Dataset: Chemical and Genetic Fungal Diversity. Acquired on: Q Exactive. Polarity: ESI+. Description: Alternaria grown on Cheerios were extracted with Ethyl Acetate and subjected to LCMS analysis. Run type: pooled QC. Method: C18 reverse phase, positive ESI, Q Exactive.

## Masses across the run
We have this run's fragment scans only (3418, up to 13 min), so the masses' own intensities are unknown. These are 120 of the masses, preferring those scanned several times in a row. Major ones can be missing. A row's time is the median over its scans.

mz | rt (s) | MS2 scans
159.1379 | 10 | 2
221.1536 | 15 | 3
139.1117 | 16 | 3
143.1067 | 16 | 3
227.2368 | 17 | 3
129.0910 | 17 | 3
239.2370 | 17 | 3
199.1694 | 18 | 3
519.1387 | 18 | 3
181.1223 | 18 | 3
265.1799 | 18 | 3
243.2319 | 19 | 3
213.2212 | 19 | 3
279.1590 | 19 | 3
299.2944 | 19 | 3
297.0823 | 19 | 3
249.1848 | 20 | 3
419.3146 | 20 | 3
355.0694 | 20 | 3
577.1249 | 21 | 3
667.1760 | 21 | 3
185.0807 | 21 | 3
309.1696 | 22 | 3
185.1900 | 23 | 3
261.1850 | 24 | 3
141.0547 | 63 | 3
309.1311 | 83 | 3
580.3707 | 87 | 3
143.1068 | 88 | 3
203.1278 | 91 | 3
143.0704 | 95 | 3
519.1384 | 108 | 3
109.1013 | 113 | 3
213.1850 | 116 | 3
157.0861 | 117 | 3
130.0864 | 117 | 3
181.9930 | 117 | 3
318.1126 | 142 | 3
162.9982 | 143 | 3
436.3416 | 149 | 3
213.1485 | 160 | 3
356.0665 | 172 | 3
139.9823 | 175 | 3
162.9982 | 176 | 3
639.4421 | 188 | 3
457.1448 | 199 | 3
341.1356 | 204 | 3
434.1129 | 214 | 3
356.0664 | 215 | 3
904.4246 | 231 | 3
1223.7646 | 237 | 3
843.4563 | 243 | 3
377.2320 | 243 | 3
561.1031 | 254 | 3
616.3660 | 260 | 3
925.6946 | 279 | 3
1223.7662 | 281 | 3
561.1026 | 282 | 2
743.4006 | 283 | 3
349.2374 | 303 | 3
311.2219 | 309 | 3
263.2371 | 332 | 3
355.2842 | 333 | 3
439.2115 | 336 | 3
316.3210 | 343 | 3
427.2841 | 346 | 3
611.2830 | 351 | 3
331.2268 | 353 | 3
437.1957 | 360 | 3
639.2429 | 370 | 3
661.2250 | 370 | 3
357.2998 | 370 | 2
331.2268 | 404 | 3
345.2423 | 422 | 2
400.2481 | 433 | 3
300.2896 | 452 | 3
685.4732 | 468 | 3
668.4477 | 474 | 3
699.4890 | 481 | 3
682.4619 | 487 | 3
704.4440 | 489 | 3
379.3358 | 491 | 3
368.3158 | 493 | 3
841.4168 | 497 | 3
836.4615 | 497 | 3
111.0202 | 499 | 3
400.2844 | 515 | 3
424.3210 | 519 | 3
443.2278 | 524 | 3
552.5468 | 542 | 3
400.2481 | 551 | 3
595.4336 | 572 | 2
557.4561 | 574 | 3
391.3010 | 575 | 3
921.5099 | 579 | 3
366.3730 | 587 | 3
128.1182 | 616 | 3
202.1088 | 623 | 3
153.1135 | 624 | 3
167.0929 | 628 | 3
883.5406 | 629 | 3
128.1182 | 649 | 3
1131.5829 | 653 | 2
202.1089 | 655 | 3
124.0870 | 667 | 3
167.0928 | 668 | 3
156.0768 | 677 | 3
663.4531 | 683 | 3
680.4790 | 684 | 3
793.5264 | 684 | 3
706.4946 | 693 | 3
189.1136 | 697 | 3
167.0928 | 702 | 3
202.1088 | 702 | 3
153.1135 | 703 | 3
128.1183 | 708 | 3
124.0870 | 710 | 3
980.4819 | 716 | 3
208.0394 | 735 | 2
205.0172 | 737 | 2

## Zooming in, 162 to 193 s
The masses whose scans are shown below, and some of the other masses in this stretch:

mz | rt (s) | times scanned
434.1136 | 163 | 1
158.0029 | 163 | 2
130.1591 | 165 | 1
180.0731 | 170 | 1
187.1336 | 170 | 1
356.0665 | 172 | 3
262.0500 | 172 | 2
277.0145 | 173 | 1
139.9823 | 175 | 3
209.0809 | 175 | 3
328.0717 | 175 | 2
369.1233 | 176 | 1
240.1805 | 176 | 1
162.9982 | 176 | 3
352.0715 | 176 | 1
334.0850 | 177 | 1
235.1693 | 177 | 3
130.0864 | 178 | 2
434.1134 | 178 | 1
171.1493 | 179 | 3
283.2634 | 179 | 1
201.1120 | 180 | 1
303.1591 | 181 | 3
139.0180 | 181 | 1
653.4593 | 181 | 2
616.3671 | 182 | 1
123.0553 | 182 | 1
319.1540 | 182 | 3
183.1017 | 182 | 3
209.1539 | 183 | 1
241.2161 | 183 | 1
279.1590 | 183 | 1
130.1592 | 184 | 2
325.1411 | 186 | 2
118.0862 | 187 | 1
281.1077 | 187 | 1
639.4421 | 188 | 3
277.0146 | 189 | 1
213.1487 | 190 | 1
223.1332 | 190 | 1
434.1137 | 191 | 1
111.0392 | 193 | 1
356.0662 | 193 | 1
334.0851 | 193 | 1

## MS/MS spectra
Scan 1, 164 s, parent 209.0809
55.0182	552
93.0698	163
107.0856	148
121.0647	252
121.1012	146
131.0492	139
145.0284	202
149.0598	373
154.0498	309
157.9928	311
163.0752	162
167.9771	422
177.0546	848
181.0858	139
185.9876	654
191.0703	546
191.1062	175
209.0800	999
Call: Composition C11H13O4+; not identified further. Possibly formed in the source. Estimated probability 1.00.
Fragment ions:
- m/z 209.0800 C11H13O4+ (precursor)
- m/z 191.0703 C11H11O3+ (loss of H2O)
- m/z 181.0858 C10H13O3+ (loss of CO)
- m/z 177.0546 C10H9O3+ (loss of CH4O)
- m/z 163.0752 C10H11O2+ (loss of CH2O2)
- m/z 149.0598 C9H9O2+ (loss of C2H4O2)
- m/z 145.0284 C9H5O2+
- m/z 131.0492 C9H7O+ (loss of C2H6O3)
- m/z 121.0647 C8H9O+ (loss of C3H4O3)
- m/z 107.0856 C8H11+
- m/z 93.0698 C7H9+
- m/z 55.0182 C3H3O+

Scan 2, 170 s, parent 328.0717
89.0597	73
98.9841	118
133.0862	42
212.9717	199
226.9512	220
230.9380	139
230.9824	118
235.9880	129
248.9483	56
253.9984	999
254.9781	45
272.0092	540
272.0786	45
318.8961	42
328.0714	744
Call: Likely iron adduct ion: FeC12H20N2O5+. Estimated probability 0.50.

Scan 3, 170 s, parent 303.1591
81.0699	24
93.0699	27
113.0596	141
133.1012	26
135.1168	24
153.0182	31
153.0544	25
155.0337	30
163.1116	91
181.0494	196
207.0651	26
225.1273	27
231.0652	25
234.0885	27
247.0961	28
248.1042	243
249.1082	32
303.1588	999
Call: Composition C18H23O4+; not identified further. Estimated probability 0.98.
Fragment ions:
- m/z 303.1588 C18H23O4+ (precursor)
- m/z 248.1042 C14H16O4+•
- m/z 247.0961 C14H15O4+ (loss of C4H8)
- m/z 234.0885 C13H14O4+•
- m/z 231.0652 C13H11O4+ (loss of C5H12)
- m/z 225.1273 C16H17O+ (loss of C2H6O3)
- m/z 207.0651 C11H11O4+ (loss of C7H12)
- m/z 181.0494 C9H9O4+
- m/z 163.1116 C11H15O+
- m/z 155.0337 C7H7O4+
- m/z 153.0544 C8H9O3+
- m/z 153.0182 C7H5O4+
- m/z 135.1168 C10H15+
- m/z 133.1012 C10H13+
- m/z 113.0596 C6H9O2+
- m/z 93.0699 C7H9+
- m/z 81.0699 C6H9+

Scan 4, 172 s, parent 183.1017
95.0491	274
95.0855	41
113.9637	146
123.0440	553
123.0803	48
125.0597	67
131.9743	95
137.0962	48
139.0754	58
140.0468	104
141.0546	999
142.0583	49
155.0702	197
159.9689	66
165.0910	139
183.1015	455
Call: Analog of 2-Methyl-5-(prop-1-en-2-yl)cyclohex-3-enone (C=C(C)C1C=CC(C)C(=O)C1); mass difference +31.9898, +O2. Ion C10H15O3+, neutral C10H14O3. The formula is firmer than the structure.
Fragment ions:
- m/z 183.1015 C10H15O3+ (precursor)
- m/z 165.0910 C10H13O2+ (loss of H2O)
- m/z 155.0702 C8H11O3+ (loss of C2H4)
- m/z 141.0546 C7H9O3+ (loss of C3H6)
- m/z 140.0468 C7H8O3+•
- m/z 139.0754 C8H11O2+ (loss of C2H4O)
- m/z 125.0597 C7H9O2+ (loss of C3H6O)
- m/z 123.0803 C8H11O+ (loss of C2H4O2)
- m/z 123.0440 C7H7O2+ (loss of C3H8O)
- m/z 95.0855 C7H11+ (loss of C3H4O3)
- m/z 95.0491 C6H7O+ (loss of C4H8O2)

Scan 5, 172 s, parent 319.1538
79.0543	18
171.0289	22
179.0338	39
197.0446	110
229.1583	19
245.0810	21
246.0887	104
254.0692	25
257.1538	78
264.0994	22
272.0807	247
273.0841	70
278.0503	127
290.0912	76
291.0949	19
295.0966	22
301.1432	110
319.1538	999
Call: Tentative composition C18H23O5+.

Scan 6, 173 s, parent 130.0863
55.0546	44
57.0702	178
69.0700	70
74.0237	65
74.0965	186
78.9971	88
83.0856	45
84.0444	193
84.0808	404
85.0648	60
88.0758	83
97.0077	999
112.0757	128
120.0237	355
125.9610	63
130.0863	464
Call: Composition C6H12NO2+; not identified further.

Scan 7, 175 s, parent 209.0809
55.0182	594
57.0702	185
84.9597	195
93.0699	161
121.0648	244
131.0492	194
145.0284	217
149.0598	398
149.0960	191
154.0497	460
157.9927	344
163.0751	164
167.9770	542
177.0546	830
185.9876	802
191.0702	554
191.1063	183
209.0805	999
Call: Composition C11H13O4+; not identified further. Possibly formed in the source. Estimated probability 1.00.
Fragment ions:
- m/z 209.0805 C11H13O4+ (precursor)
- m/z 191.0702 C11H11O3+ (loss of H2O)
- m/z 177.0546 C10H9O3+ (loss of CH4O)
- m/z 163.0751 C10H11O2+ (loss of CH2O2)
- m/z 149.0598 C9H9O2+ (loss of C2H4O2)
- m/z 145.0284 C9H5O2+
- m/z 131.0492 C9H7O+ (loss of C2H6O3)
- m/z 121.0648 C8H9O+ (loss of C3H4O3)
- m/z 93.0699 C7H9+
- m/z 57.0702 C4H9+
- m/z 55.0182 C3H3O+

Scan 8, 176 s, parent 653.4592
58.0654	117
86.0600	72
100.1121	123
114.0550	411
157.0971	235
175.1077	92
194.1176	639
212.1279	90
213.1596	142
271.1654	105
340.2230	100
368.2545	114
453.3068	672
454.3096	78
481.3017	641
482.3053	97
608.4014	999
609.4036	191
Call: Tentative composition C33H61N6O7+. Estimated probability 0.55.
Fragment ions:
- m/z 608.4014 C31H54N5O7+ (loss of C2H7N)
- m/z 481.3017 C24H41N4O6+
- m/z 453.3068 C23H41N4O5+
- m/z 368.2545 C19H34N3O4+
- m/z 340.2230 C17H30N3O4+
- m/z 271.1654 C13H23N2O4+
- m/z 213.1596 C11H21N2O2+
- m/z 212.1279 C11H18NO3+
- m/z 194.1176 C11H16NO2+
- m/z 175.1077 C7H15N2O3+
- m/z 157.0971 C7H13N2O2+
- m/z 114.0550 C5H8NO2+
- m/z 100.1121 C6H14N+
- m/z 86.0600 C4H8NO+
- m/z 58.0654 C3H8N+

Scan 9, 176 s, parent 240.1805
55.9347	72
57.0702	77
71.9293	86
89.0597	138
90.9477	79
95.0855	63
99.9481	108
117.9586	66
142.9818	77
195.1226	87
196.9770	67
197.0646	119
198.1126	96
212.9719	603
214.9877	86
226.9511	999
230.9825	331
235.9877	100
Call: Tentative composition C10H26NO5+. A better scan would help confirm this. Some main peaks are unassigned, so the spectrum may be mixed.

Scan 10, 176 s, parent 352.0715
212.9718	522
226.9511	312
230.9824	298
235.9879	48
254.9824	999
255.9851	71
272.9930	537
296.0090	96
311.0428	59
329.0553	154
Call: Likely iron adduct ion: FeC14H20N2O5+. Estimated probability 0.51.

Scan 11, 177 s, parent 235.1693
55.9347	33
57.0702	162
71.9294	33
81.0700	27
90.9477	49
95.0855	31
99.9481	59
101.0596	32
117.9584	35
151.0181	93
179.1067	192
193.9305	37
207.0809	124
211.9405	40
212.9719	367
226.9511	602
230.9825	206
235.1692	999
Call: Tentative composition C15H23O2+.

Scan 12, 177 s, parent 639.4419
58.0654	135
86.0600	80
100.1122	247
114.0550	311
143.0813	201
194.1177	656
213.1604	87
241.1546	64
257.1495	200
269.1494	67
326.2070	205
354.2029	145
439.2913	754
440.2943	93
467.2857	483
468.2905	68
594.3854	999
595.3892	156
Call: [M+NH4]+ of C32H55N5O7; a weak lead is Homodestcardin, CCC(C)C1NC(=O)C2C(C)CCN2C(=O)C(CC(C)C)OC(=O)CCNC(=O)C(C)N(C)C(=O)C(C(C)CC)N(C)C1=O or something close to it. Estimated probability 0.50.
Fragment ions:
- m/z 594.3854 C30H52N5O7+ (loss of C2H7N)
- m/z 467.2857 C23H39N4O6+
- m/z 439.2913 C22H39N4O5+
- m/z 354.2029 C17H28N3O5+
- m/z 326.2070 C16H28N3O4+
- m/z 269.1494 C13H21N2O4+
- m/z 257.1495 C12H21N2O4+
- m/z 241.1546 C12H21N2O3+
- m/z 213.1604 C11H21N2O2+
- m/z 194.1177 C11H16NO2+
- m/z 143.0813 C6H11N2O2+
- m/z 114.0550 C5H8NO2+
- m/z 100.1122 C6H14N+
- m/z 86.0600 C4H8NO+
- m/z 58.0654 C3H8N+

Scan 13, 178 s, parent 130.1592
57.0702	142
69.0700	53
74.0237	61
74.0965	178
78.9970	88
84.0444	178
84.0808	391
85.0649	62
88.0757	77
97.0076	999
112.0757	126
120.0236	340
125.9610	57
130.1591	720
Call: Tentative composition C8H20N+. Some main peaks are unassigned, so the spectrum may be mixed.

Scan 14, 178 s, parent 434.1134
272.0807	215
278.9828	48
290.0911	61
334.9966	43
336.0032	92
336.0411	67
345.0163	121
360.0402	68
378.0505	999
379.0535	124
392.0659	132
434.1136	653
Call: Neutral losses: C3H6 to 392.0659, C4H8 to 378.0505.

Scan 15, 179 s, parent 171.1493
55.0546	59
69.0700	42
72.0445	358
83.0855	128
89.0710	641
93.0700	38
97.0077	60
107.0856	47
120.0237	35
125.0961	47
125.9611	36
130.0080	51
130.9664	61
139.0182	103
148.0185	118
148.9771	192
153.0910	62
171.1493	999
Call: [M+H]+ of C9H18N2O; best candidate, uncertain: 3-Cyclohexyl-1,1-dimethylurea, CN(C)C(=O)NC1CCCCC1. Estimated probability 0.51.
Fragment ions:
- m/z 171.1493 C9H19N2O+ (precursor)
- m/z 125.0961 C8H13O+ (loss of CH6N2)
- m/z 107.0856 C8H11+
- m/z 93.0700 C7H9+
- m/z 89.0710 C3H9N2O+ (loss of C6H10)
- m/z 83.0855 C6H11+ (loss of C3H8N2O)
- m/z 72.0445 C3H6NO+ (loss of C6H13N)
- m/z 69.0700 C5H9+
- m/z 55.0546 C4H7+
Structure candidates for C9H18N2O [M+H]+, most likely first:
- 3-Cyclohexyl-1,1-dimethylurea, CN(C)C(=O)NC1CCCCC1 51%
- not listed 49%

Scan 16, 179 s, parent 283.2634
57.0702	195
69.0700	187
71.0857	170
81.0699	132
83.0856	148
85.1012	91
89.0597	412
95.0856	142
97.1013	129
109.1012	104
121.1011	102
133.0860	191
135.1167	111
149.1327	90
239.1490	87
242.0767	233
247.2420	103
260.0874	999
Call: Composition C18H35O2+; not identified further. Estimated probability 1.00.
Fragment ions:
- m/z 247.2420 C18H31+ (loss of 2 H2O)
- m/z 149.1327 C11H17+
- m/z 135.1167 C10H15+
- m/z 109.1012 C8H13+
- m/z 97.1013 C7H13+
- m/z 95.0856 C7H11+
- m/z 85.1012 C6H13+
- m/z 83.0856 C6H11+
- m/z 81.0699 C6H9+
- m/z 71.0857 C5H11+
- m/z 69.0700 C5H9+
- m/z 57.0702 C4H9+

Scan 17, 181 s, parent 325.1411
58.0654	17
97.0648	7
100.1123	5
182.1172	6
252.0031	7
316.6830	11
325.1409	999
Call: Composition C18H22NaO4+; not identified further. Another ion of the same compound would help confirm this.

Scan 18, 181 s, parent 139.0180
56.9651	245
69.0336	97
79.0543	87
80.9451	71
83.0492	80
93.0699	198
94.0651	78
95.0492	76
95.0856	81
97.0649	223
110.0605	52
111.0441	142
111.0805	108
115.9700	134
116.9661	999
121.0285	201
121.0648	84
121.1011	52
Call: No confident match or formula.

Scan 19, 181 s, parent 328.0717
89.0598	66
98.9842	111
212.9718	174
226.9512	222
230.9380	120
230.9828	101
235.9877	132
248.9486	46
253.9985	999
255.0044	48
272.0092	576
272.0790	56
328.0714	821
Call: Likely iron adduct ion: FeC12H20N2O5+. Estimated probability 0.50.

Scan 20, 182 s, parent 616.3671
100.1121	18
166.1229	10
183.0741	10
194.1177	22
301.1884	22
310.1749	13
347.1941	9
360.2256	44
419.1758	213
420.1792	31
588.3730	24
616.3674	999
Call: Ion C30H51N5NaO7+, likely [M+Na]+ of C30H51N5O7; structure open.

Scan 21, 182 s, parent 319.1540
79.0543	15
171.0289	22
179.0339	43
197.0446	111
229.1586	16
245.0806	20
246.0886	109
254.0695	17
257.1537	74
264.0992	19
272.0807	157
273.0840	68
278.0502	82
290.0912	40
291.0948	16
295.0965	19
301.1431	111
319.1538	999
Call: Ion C18H23O5+, likely [M+H]+ of C18H22O5; structure open. Estimated probability 0.80.
Fragment ions:
- m/z 319.1538 C18H23O5+ (precursor)
- m/z 301.1431 C18H21O4+ (loss of H2O)
- m/z 264.0992 C14H16O5+•
- m/z 257.1537 C17H21O2+ (loss of CH2O3)
- m/z 246.0886 C14H14O4+•
- m/z 245.0806 C14H13O4+ (loss of C4H10O)
- m/z 229.1586 C16H21O+ (loss of C2H2O4)
- m/z 197.0446 C9H9O5+
- m/z 179.0339 C9H7O4+
- m/z 171.0289 C7H7O5+
- m/z 79.0543 C6H7+

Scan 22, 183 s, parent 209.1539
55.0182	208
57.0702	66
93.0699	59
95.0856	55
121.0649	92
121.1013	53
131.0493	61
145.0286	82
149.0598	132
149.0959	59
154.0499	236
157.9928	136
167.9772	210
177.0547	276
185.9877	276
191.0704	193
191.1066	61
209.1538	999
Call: Ion C13H21O2+, likely [M+H]+ of C13H20O2; structure open.

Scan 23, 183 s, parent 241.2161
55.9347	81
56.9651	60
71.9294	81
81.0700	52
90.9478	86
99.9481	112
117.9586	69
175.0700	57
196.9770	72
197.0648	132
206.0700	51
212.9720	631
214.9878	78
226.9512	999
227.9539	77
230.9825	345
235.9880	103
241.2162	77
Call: Tentative composition C15H29O2+. Some main peaks are unassigned, so the spectrum may be mixed.

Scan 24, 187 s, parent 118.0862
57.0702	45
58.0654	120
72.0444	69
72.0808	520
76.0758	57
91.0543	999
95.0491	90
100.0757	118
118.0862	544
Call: Composition C5H12NO2+; not identified further.

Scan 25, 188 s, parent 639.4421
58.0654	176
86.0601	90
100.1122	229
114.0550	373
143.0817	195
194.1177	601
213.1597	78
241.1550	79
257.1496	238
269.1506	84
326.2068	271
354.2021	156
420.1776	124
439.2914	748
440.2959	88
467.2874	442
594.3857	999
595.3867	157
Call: [M+NH4]+ of C32H55N5O7; a weak lead is Homodestcardin, CCC(C)C1NC(=O)C2C(C)CCN2C(=O)C(CC(C)C)OC(=O)CCNC(=O)C(C)N(C)C(=O)C(C(C)CC)N(C)C1=O or something close to it. Estimated probability 0.50.
Fragment ions:
- m/z 594.3857 C30H52N5O7+ (loss of C2H7N)
- m/z 467.2874 C23H39N4O6+
- m/z 439.2914 C22H39N4O5+
- m/z 354.2021 C17H28N3O5+
- m/z 326.2068 C16H28N3O4+
- m/z 257.1496 C12H21N2O4+
- m/z 241.1550 C12H21N2O3+
- m/z 213.1597 C11H21N2O2+
- m/z 194.1177 C11H16NO2+
- m/z 143.0817 C6H11N2O2+
- m/z 114.0550 C5H8NO2+
- m/z 100.1122 C6H14N+
- m/z 86.0601 C4H8NO+
- m/z 58.0654 C3H8N+

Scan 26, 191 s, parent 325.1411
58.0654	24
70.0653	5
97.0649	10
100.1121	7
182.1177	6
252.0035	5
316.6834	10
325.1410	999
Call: Low-mass fragments fit 100.1121 C6H14N+, 97.0649 C6H9O+, 70.0653 C4H8N+, 58.0654 C3H8N+. Often a marker: 70.0653 (proline immonium); isomers are possible.

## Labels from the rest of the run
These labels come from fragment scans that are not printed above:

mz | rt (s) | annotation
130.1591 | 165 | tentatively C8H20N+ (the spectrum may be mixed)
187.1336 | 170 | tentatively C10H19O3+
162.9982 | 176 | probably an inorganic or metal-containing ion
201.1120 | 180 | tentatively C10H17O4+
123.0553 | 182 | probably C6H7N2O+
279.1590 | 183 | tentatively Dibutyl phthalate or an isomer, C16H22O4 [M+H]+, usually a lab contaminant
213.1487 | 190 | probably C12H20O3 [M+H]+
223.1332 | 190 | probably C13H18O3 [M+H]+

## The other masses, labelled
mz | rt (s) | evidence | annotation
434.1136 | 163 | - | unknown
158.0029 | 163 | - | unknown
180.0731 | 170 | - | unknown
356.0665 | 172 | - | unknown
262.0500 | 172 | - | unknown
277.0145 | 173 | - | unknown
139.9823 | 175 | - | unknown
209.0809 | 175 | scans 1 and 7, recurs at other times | C11H13O4+ (perhaps background, or a peak's tail)
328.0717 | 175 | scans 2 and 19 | probably an iron adduct ion
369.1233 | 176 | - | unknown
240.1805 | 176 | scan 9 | tentatively C10H26NO5+ (the spectrum may be mixed)
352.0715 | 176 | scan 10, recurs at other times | probably an iron adduct ion (perhaps background, or a peak's tail)
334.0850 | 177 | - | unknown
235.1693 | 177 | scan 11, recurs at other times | tentatively C15H23O2+ (perhaps background, or a peak's tail)
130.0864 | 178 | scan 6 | probably C6H12NO2+
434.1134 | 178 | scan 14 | unknown
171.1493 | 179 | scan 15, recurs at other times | tentatively 3-Cyclohexyl-1,1-dimethylurea, C9H18N2O [M+H]+ (perhaps background, or a peak's tail)
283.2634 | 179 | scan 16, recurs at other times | C18H35O2+ (perhaps background, or a peak's tail)
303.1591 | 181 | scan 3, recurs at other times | C18H23O4+ (perhaps background, or a peak's tail)
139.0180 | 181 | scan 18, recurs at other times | unknown (perhaps background, or a peak's tail)
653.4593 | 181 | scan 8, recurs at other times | tentatively C33H61N6O7+ (perhaps background, or a peak's tail)
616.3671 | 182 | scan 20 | probably C30H51N5O7 [M+Na]+
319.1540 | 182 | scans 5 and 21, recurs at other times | probably C18H22O5 [M+H]+ (perhaps background, or a peak's tail)
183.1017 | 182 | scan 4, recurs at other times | C10H15O3+ (perhaps background, or a peak's tail)
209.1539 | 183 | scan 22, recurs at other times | probably C13H20O2 [M+H]+ (perhaps background, or a peak's tail)
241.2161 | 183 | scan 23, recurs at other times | tentatively C15H29O2+ (the spectrum may be mixed) (perhaps background, or a peak's tail)
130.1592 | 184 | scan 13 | tentatively C8H20N+ (the spectrum may be mixed)
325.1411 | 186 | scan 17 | probably C18H22NaO4+
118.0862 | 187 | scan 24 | probably C5H12NO2+
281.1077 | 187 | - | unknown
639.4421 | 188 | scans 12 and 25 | tentatively Homodestcardin or an isomer, C32H55N5O7 [M+NH4]+
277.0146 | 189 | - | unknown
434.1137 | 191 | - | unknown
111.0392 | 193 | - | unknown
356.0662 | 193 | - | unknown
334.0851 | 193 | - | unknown